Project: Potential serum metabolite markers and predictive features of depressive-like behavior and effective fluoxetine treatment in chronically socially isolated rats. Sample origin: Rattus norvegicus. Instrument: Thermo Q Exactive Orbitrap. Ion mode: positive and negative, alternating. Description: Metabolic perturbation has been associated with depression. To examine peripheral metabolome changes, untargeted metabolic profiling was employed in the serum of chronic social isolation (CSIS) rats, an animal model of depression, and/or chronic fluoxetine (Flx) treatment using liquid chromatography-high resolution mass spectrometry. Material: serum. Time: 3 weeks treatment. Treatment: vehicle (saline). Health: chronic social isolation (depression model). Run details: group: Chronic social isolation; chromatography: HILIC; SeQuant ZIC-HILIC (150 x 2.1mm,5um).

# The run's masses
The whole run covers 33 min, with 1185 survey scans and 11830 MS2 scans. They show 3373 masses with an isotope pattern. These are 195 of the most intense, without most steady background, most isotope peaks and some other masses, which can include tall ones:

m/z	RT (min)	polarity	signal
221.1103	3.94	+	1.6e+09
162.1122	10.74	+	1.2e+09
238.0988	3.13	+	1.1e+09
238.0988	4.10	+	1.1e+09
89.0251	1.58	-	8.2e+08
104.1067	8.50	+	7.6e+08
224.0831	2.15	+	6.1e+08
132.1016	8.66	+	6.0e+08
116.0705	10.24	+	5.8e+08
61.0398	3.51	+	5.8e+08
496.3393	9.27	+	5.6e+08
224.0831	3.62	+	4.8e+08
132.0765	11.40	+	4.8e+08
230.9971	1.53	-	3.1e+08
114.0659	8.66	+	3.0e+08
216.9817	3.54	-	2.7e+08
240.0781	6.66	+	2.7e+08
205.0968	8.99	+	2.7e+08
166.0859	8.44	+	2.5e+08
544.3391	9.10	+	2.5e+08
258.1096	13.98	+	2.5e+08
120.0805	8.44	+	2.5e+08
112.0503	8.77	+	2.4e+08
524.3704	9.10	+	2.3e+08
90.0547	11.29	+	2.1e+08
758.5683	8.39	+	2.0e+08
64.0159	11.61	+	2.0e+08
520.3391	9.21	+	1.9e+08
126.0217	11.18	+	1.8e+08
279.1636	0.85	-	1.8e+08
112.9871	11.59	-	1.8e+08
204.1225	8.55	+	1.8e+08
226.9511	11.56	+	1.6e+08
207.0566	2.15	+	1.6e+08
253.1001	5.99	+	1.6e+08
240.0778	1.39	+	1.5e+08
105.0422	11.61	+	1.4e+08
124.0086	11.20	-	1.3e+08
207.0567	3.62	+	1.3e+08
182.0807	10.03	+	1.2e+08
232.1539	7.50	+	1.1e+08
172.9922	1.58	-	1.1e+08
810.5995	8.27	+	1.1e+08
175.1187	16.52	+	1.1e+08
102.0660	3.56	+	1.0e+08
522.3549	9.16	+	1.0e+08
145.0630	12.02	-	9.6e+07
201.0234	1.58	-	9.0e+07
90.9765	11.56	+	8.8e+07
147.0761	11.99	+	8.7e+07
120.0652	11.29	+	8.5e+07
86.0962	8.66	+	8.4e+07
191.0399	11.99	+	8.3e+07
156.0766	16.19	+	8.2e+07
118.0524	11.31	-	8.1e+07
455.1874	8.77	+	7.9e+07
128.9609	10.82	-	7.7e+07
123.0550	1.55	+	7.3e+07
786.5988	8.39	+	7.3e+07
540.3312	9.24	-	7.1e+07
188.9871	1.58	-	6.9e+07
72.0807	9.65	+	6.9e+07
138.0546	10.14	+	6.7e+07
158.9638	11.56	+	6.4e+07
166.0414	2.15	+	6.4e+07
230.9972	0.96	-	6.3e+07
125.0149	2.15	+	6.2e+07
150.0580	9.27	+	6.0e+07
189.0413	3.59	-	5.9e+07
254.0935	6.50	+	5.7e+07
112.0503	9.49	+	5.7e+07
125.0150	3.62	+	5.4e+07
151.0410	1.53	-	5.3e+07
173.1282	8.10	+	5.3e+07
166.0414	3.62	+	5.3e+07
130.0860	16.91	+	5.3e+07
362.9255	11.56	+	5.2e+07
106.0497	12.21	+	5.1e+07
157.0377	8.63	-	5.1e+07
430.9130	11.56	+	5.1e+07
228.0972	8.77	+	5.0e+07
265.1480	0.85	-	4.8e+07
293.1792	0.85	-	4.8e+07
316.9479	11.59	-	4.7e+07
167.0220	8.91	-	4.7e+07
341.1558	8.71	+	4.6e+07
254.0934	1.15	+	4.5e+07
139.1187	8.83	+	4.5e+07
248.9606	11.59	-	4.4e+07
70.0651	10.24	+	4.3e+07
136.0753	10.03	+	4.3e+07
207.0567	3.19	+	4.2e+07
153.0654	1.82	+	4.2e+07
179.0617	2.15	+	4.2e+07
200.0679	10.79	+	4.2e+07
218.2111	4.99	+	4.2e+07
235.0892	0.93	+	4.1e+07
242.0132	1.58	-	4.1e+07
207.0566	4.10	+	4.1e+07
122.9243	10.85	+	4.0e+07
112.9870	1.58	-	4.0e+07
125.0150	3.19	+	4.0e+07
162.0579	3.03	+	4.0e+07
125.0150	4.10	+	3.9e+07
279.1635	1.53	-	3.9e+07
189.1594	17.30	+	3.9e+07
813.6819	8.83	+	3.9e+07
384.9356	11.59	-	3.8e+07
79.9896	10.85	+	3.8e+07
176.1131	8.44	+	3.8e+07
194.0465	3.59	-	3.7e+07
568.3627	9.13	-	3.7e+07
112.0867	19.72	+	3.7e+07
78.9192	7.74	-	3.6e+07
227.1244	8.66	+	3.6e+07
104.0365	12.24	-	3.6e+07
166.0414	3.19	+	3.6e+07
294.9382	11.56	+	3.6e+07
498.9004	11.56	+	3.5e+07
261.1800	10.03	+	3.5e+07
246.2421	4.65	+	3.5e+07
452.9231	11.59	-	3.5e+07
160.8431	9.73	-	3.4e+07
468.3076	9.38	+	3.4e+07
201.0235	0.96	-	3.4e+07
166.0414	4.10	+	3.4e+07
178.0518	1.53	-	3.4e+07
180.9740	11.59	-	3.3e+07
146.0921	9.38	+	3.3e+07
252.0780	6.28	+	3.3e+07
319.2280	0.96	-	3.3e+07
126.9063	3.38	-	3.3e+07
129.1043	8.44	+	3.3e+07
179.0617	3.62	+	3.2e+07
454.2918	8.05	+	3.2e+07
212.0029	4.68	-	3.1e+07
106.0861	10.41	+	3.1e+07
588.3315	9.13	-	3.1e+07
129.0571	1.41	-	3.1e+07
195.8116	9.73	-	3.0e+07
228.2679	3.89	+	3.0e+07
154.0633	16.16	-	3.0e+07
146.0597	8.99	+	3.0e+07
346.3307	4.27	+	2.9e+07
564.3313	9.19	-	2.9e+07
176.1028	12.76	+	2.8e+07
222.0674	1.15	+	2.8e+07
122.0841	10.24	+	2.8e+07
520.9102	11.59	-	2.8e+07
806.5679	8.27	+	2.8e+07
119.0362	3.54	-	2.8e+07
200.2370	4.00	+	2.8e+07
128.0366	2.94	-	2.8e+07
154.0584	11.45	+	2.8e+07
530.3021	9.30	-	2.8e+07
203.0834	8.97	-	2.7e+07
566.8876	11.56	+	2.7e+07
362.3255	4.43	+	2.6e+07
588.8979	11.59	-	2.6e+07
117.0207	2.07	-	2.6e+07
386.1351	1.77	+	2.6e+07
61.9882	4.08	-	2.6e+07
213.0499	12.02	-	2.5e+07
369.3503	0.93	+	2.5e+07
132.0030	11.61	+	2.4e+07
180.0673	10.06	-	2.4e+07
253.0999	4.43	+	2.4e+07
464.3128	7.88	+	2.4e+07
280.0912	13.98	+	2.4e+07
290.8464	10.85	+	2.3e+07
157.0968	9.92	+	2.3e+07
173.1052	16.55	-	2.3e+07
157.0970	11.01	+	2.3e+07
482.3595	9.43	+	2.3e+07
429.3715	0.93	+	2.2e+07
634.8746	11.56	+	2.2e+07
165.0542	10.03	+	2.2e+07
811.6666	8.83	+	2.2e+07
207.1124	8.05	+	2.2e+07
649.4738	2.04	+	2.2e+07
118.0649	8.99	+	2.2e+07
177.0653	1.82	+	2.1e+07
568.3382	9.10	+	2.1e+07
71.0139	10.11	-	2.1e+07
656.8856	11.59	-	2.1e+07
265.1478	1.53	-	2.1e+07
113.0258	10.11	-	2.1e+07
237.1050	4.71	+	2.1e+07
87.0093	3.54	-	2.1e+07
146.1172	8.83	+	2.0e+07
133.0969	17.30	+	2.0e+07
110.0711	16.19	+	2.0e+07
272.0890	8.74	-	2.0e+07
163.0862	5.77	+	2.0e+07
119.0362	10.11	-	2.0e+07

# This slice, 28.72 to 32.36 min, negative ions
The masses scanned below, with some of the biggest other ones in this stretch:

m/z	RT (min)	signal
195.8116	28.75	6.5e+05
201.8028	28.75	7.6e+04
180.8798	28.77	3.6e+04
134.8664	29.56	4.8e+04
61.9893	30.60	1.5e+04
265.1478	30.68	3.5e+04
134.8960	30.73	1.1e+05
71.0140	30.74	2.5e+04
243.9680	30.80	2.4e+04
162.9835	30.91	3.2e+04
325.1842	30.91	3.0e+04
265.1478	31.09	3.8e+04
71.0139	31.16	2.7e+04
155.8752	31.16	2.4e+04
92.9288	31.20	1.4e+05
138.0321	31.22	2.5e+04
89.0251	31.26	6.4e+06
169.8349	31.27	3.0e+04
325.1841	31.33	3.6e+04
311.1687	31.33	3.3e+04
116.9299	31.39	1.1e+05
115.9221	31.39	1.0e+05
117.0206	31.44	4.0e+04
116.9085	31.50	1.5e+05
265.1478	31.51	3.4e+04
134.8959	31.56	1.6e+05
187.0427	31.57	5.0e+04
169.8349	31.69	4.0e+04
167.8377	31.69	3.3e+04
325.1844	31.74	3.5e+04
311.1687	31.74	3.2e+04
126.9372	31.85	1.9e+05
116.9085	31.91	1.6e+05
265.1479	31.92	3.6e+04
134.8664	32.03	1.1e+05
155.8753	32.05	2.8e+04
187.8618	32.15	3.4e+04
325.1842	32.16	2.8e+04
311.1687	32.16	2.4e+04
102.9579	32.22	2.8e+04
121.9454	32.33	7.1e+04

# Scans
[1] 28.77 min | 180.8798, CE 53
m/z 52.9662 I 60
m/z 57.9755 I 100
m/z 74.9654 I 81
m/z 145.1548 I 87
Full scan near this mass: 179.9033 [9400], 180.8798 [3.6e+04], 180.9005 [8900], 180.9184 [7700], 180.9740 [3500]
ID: Reads as inorganic or metal-containing ion. Estimated probability 0.65.

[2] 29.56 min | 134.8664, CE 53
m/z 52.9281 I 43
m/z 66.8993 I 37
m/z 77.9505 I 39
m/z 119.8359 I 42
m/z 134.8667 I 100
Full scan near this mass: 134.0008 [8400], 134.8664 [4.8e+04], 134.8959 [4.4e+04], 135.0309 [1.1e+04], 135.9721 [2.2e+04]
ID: Reads as inorganic or metal-containing ion. Estimated probability 0.65. The spectrum may be mixed.

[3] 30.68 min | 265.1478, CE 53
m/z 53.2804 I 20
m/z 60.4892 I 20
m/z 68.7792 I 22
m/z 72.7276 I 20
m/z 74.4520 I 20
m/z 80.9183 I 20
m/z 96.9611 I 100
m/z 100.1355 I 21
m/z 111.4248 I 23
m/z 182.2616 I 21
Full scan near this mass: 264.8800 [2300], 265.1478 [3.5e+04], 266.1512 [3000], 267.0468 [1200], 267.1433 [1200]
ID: Ion formula probably C12H25O4S-. Much of the strong signal is not assigned to this ion.

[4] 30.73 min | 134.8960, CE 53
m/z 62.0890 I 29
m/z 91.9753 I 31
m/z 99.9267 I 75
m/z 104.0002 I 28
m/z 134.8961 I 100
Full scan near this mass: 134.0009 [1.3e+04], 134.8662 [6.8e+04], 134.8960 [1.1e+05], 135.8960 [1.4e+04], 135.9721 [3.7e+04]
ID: Reads as inorganic or metal-containing ion. A better scan would help confirm this. Estimated probability 0.78.

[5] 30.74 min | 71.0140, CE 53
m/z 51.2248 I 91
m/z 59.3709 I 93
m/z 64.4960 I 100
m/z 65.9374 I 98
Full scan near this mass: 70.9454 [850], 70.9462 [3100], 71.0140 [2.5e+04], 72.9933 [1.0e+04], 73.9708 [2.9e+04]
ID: Ion formula probably C3H3O2-. Another ion of the same compound would help confirm this. Much of the strong signal is not assigned to this ion.

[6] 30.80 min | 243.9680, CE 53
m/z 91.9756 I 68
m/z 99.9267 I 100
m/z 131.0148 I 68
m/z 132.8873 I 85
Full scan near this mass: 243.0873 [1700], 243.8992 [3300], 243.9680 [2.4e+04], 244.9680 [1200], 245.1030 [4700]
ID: Reads as inorganic or metal-containing ion. Estimated probability 0.65.

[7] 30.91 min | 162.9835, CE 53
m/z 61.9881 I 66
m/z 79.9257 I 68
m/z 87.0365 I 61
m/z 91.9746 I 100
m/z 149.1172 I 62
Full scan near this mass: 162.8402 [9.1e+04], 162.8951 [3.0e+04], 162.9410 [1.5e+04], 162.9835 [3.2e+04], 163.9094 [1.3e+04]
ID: Reads as inorganic or metal-containing ion. Estimated probability 0.65. The spectrum may be mixed.

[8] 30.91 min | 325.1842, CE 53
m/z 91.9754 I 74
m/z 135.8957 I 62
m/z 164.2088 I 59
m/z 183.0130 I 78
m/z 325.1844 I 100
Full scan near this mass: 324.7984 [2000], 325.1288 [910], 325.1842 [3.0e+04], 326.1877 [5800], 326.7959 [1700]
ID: Composition C18H29O3S-; not identified further. A better scan would help confirm this. Much of the strong signal is not assigned to this ion.

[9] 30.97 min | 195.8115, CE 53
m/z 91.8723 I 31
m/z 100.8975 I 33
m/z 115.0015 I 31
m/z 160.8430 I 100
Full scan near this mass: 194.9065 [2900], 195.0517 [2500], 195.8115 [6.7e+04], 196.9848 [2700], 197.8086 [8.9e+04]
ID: Reads as inorganic or metal-containing ion. Estimated probability 0.65.

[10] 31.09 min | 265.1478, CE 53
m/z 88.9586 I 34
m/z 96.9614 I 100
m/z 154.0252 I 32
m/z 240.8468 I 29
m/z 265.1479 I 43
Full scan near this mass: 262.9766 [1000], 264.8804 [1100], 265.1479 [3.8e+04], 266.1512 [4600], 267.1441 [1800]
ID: Ion formula probably C12H25O4S-. Estimated probability 0.51.
Possible structures for C12H26O4S [M-H]- (probability): Dodecyl sulfate, CCCCCCCCCCCCOS(=O)(=O)O 0.34 | other 0.66
Annotated peaks: 96.9614: HO4S- | 265.1479: C12H25O4S- (precursor)

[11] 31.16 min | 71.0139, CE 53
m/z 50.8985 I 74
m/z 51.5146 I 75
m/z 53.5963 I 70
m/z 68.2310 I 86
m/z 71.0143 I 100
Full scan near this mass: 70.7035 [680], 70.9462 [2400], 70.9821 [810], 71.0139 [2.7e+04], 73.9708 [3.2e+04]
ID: Ion formula probably C3H3O2-. Another ion of the same compound would help confirm this. Much of the strong signal is not assigned to this ion.

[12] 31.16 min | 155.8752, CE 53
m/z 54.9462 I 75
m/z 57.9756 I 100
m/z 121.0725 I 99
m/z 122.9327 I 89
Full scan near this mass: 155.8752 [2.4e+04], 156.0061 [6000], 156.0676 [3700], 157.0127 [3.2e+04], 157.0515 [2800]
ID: Reads as inorganic or metal-containing ion. Estimated probability 0.65.

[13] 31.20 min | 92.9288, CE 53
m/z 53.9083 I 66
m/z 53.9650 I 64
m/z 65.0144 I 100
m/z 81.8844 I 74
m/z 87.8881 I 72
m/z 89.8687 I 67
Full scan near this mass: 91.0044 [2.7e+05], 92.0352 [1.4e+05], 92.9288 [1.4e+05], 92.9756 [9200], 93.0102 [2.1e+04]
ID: Reads as inorganic or metal-containing ion. Estimated probability 0.65.

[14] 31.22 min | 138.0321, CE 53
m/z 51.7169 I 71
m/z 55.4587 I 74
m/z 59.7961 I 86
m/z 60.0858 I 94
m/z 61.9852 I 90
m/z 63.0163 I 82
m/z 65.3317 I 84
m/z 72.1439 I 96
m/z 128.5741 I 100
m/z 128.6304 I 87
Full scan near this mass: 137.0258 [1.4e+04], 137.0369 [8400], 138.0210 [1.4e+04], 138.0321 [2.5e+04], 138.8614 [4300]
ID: Ion formula probably C3H9NO3P-. Much of the strong signal is not assigned to this ion. The spectrum may be mixed.

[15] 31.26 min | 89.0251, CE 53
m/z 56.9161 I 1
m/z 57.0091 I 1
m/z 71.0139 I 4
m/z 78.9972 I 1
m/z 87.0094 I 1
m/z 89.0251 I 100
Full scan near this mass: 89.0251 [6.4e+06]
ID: Neutral losses: H2O to 71.0139.

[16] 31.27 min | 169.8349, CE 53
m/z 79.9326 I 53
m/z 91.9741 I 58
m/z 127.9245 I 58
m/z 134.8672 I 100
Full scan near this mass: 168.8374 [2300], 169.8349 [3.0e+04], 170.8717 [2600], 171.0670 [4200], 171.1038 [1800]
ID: Reads as inorganic or metal-containing ion. Estimated probability 0.65.

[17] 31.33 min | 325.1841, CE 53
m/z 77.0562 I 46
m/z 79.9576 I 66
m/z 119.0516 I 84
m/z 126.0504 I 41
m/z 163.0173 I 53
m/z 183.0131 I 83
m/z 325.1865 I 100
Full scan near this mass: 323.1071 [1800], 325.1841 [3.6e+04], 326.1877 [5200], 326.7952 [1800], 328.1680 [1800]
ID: C18H29O3S-; most likely C18H30O3S as [M-H]-. No structure assigned. Estimated probability 0.92. Class: Benzene and substituted derivatives. A better scan would help confirm this.
Possible structures for C18H30O3S [M-H]- (probability): 4-dodecan-3-ylbenzenesulfonic acid, CCCCCCCCCC(CC)c1ccc(S(=O)(=O)O)cc1 0.12 | 2-dodecan-3-ylbenzenesulfonic acid, CCCCCCCCCC(CC)c1ccccc1S(=O)(=O)O 0.05 | 4-dodecan-2-ylbenzenesulfonic acid, CCCCCCCCCCC(C)c1ccc(S(=O)(=O)O)cc1 0.04 | other 0.79
Annotated peaks: 119.0516: C8H7O- | 183.0131: C8H7O3S- | 325.1865: C18H29O3S- (precursor)

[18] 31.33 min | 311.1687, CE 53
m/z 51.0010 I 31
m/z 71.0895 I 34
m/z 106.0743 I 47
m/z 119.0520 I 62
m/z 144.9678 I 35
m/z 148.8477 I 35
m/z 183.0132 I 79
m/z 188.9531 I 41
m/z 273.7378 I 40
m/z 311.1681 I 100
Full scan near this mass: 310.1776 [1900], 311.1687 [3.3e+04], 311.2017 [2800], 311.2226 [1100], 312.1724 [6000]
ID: Ion formula probably C17H27O3S-. A better scan would help confirm this. Much of the strong signal is not assigned to this ion.

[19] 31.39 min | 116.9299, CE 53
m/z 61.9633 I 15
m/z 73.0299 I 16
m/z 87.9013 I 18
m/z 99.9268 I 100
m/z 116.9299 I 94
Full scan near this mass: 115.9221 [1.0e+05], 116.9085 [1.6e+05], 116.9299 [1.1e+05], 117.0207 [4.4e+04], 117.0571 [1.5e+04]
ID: Reads as inorganic or metal-containing ion. Estimated probability 0.65. The spectrum may be mixed.

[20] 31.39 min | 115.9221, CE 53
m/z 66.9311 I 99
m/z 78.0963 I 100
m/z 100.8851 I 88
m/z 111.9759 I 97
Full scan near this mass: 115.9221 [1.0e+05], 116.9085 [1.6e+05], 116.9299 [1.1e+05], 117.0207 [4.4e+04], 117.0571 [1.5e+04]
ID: Reads as inorganic or metal-containing ion. Estimated probability 0.65.

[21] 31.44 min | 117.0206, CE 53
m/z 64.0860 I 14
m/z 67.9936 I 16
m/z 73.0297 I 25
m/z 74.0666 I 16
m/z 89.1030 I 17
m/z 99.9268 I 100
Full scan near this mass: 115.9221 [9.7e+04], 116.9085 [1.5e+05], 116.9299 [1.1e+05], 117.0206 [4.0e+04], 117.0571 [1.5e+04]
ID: Reads as inorganic or metal-containing ion. A better scan would help confirm this. Estimated probability 0.78. The spectrum may be mixed.

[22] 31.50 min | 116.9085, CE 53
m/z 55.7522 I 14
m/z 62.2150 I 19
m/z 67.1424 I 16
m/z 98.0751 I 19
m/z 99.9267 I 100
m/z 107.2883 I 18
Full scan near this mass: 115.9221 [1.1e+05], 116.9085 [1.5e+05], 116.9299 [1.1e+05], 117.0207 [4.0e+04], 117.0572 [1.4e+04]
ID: Reads as inorganic or metal-containing ion. A better scan would help confirm this. Estimated probability 0.78. The spectrum may be mixed.

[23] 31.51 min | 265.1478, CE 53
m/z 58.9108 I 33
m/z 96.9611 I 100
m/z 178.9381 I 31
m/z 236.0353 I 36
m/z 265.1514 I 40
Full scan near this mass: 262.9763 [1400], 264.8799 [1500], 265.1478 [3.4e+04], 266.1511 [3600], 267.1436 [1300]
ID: C12H25O4S-; most likely C12H26O4S as [M-H]-. No structure assigned.

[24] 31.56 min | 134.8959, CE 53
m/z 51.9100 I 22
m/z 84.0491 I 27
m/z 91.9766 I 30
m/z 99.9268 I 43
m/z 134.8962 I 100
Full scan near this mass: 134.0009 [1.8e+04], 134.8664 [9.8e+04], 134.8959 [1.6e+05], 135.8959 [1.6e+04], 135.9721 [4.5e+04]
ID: Reads as inorganic or metal-containing ion. Estimated probability 0.65.

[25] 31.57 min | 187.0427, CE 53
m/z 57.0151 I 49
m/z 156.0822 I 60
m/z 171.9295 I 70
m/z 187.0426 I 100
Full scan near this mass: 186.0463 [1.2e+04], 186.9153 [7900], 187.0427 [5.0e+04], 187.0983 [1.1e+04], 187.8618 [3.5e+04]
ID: Ion formula probably C8H11O3S-. A better scan would help confirm this. Much of the strong signal is not assigned to this ion.

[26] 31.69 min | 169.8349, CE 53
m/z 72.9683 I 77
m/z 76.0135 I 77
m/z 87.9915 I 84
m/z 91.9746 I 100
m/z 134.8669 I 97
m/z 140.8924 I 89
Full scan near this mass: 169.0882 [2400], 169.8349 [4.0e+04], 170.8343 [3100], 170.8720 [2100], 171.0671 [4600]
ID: Reads as inorganic or metal-containing ion. Estimated probability 0.65.

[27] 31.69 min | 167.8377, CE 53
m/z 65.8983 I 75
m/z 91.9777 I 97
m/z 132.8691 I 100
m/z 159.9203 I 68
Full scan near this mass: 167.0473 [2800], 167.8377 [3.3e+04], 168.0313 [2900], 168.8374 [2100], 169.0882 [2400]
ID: Reads as inorganic or metal-containing ion. Estimated probability 0.65.

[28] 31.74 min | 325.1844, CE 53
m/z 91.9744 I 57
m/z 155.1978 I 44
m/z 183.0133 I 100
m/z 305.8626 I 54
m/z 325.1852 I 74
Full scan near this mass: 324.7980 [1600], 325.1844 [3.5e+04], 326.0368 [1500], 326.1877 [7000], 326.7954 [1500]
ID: Ion formula probably C18H29O3S-. A better scan would help confirm this.

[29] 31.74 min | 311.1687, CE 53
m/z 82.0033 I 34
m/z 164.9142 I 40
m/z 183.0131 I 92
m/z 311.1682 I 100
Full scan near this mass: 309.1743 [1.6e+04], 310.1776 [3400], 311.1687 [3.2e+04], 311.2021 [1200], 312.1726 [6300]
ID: C17H27O3S-; most likely C17H28O3S as [M-H]-. No structure assigned. A better scan would help confirm this. Estimated probability 0.84.
Possible structures for C17H28O3S [M-H]- (probability): C11-LAS, CCCCCCC(CCCC)c1ccc(S(=O)(=O)O)cc1 0.23 | 4-undecan-3-ylbenzenesulfonic acid, CCCCCCCCC(CC)c1ccc(S(=O)(=O)O)cc1 0.09 | 4-undecan-6-ylbenzenesulfonic acid, CCCCCC(CCCCC)c1ccc(S(=O)(=O)O)cc1 0.04 | other 0.64
Annotated peaks: 183.0131: C8H7O3S- | 311.1682: C17H27O3S- (precursor)

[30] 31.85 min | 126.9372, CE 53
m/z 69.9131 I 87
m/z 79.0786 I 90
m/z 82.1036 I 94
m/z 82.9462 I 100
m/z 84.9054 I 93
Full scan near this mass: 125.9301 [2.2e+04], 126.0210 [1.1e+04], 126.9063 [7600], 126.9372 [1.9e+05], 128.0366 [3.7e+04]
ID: Reads as inorganic or metal-containing ion. Estimated probability 0.65.

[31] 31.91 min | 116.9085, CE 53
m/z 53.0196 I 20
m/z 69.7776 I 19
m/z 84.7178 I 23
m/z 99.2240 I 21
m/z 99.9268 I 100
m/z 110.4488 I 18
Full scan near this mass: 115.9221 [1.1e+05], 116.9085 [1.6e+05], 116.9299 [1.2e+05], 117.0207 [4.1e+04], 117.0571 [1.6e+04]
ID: Reads as inorganic or metal-containing ion. A better scan would help confirm this. Estimated probability 0.78. The spectrum may be mixed.

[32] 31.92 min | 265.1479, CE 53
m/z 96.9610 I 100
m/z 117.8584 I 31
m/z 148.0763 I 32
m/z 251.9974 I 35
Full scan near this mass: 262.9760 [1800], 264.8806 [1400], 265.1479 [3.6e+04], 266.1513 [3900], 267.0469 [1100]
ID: Ion formula probably C12H25O4S-. Estimated probability 0.51.
Possible structures for C12H26O4S [M-H]- (probability): Dodecyl sulfate, CCCCCCCCCCCCOS(=O)(=O)O 0.34 | other 0.66
Annotated peaks: 96.9610: HO4S-

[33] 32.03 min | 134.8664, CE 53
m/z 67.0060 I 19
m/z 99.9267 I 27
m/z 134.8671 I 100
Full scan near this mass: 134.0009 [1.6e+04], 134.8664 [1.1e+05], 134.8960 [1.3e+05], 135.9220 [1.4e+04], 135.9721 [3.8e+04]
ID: Reads as inorganic or metal-containing ion. A better scan would help confirm this. Estimated probability 0.69. The spectrum may be mixed.

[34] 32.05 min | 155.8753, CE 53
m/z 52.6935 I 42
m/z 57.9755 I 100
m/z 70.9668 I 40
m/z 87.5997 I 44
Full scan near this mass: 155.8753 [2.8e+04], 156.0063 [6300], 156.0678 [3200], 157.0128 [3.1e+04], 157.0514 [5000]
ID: Reads as inorganic or metal-containing ion. A better scan would help confirm this. Estimated probability 0.78.

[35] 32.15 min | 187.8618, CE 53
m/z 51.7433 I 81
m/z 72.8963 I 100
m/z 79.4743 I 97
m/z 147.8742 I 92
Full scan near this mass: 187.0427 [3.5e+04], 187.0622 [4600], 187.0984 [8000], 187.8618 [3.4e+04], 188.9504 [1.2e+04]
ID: Reads as inorganic or metal-containing ion. A better scan would help confirm this. Estimated probability 0.78.

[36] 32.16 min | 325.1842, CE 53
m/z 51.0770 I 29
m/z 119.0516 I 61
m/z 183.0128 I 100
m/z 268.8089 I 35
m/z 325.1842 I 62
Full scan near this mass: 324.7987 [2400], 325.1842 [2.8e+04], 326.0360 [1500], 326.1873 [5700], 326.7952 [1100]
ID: Ion formula probably C18H29O3S-. A better scan would help confirm this.

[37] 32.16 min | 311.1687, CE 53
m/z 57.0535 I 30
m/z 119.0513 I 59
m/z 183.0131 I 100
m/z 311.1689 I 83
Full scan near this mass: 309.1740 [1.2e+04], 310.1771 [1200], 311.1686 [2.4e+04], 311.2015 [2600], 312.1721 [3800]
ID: Tentatively C11-LAS, CCCCCCC(CCCC)c1ccc(S(=O)(=O)O)cc1 or a related isomer (C17H28O3S, [M-H]-). Estimated probability 0.53.
Possible structures for C17H28O3S [M-H]- (probability): C11-LAS, CCCCCCC(CCCC)c1ccc(S(=O)(=O)O)cc1 0.37 | 4-undecan-3-ylbenzenesulfonic acid, CCCCCCCCC(CC)c1ccc(S(=O)(=O)O)cc1 0.04 | other 0.59
Annotated peaks: 119.0513: C8H7O- | 183.0131: C8H7O3S- | 311.1689: C17H27O3S- (precursor)

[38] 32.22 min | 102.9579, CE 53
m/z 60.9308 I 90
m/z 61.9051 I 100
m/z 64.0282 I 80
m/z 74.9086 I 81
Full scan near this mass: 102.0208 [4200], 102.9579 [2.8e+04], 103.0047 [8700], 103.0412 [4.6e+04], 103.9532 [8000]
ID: Reads as inorganic or metal-containing ion. Estimated probability 0.65. The spectrum may be mixed.

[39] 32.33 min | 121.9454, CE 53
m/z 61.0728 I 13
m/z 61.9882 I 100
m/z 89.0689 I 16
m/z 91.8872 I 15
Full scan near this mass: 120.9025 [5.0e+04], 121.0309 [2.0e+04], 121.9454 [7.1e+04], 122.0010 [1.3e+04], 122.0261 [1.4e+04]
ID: Reads as inorganic or metal-containing ion. Estimated probability 0.65.

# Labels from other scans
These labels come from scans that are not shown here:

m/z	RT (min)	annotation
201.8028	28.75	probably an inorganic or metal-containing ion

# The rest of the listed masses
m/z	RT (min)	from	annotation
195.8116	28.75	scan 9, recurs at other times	probably an inorganic or metal-containing ion (perhaps background, or a peak's tail)
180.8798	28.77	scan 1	probably an inorganic or metal-containing ion
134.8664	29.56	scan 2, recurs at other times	probably an inorganic or metal-containing ion (perhaps background, or a peak's tail)
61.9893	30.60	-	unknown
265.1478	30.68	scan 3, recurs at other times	tentatively C12H25O4S- (the spectrum may be mixed) (perhaps background, or a peak's tail)
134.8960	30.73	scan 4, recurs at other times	probably an inorganic or metal-containing ion (perhaps background, or a peak's tail)
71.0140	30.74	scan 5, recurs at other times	tentatively C3H3O2- (the spectrum may be mixed) (perhaps background, or a peak's tail)
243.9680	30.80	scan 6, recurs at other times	probably an inorganic or metal-containing ion (perhaps background, or a peak's tail)
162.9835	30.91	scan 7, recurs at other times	probably an inorganic or metal-containing ion (perhaps background, or a peak's tail)
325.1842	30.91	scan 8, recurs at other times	probably C18H29O3S- (the spectrum may be mixed) (perhaps background, or a peak's tail)
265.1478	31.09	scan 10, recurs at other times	tentatively C12H25O4S- (perhaps background, or a peak's tail)
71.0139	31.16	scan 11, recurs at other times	tentatively C3H3O2- (the spectrum may be mixed) (perhaps background, or a peak's tail)
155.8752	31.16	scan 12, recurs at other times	probably an inorganic or metal-containing ion (perhaps background, or a peak's tail)
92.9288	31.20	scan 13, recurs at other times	probably an inorganic or metal-containing ion (perhaps background, or a peak's tail)
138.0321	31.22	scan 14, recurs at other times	tentatively C3H9NO3P- (the spectrum may be mixed) (perhaps background, or a peak's tail)
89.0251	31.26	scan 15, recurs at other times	unknown (perhaps background, or a peak's tail)
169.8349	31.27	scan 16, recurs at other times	probably an inorganic or metal-containing ion (perhaps background, or a peak's tail)
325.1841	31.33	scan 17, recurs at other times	probably C18H30O3S [M-H]- (perhaps background, or a peak's tail)
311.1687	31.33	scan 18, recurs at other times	tentatively C17H27O3S- (the spectrum may be mixed) (perhaps background, or a peak's tail)
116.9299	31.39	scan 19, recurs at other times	probably an inorganic or metal-containing ion (perhaps background, or a peak's tail)
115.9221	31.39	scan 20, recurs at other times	probably an inorganic or metal-containing ion (perhaps background, or a peak's tail)
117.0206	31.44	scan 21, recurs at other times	probably an inorganic or metal-containing ion (perhaps background, or a peak's tail)
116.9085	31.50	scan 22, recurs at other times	probably an inorganic or metal-containing ion (perhaps background, or a peak's tail)
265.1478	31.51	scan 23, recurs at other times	probably C12H26O4S [M-H]- (perhaps background, or a peak's tail)
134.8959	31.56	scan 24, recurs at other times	probably an inorganic or metal-containing ion (perhaps background, or a peak's tail)
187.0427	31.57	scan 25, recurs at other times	tentatively C8H11O3S- (the spectrum may be mixed) (perhaps background, or a peak's tail)
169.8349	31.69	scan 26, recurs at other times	probably an inorganic or metal-containing ion (perhaps background, or a peak's tail)
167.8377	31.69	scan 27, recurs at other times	probably an inorganic or metal-containing ion (perhaps background, or a peak's tail)
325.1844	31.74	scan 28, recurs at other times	tentatively C18H29O3S- (perhaps background, or a peak's tail)
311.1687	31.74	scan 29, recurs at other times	probably C17H28O3S [M-H]- (perhaps background, or a peak's tail)
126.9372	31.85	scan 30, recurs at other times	probably an inorganic or metal-containing ion (perhaps background, or a peak's tail)
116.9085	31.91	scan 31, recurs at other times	probably an inorganic or metal-containing ion (perhaps background, or a peak's tail)
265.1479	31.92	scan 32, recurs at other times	tentatively C12H25O4S- (perhaps background, or a peak's tail)
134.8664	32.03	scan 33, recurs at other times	probably an inorganic or metal-containing ion (perhaps background, or a peak's tail)
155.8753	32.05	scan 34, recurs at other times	probably an inorganic or metal-containing ion (perhaps background, or a peak's tail)
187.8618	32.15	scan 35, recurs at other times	probably an inorganic or metal-containing ion (perhaps background, or a peak's tail)
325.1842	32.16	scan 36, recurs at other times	tentatively C18H29O3S- (perhaps background, or a peak's tail)
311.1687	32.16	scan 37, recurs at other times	tentatively C11-LAS or an isomer, C17H28O3S [M-H]-, usually a lab contaminant (perhaps background, or a peak's tail)
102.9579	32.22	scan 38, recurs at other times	probably an inorganic or metal-containing ion (perhaps background, or a peak's tail)
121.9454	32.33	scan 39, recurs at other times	probably an inorganic or metal-containing ion (perhaps background, or a peak's tail)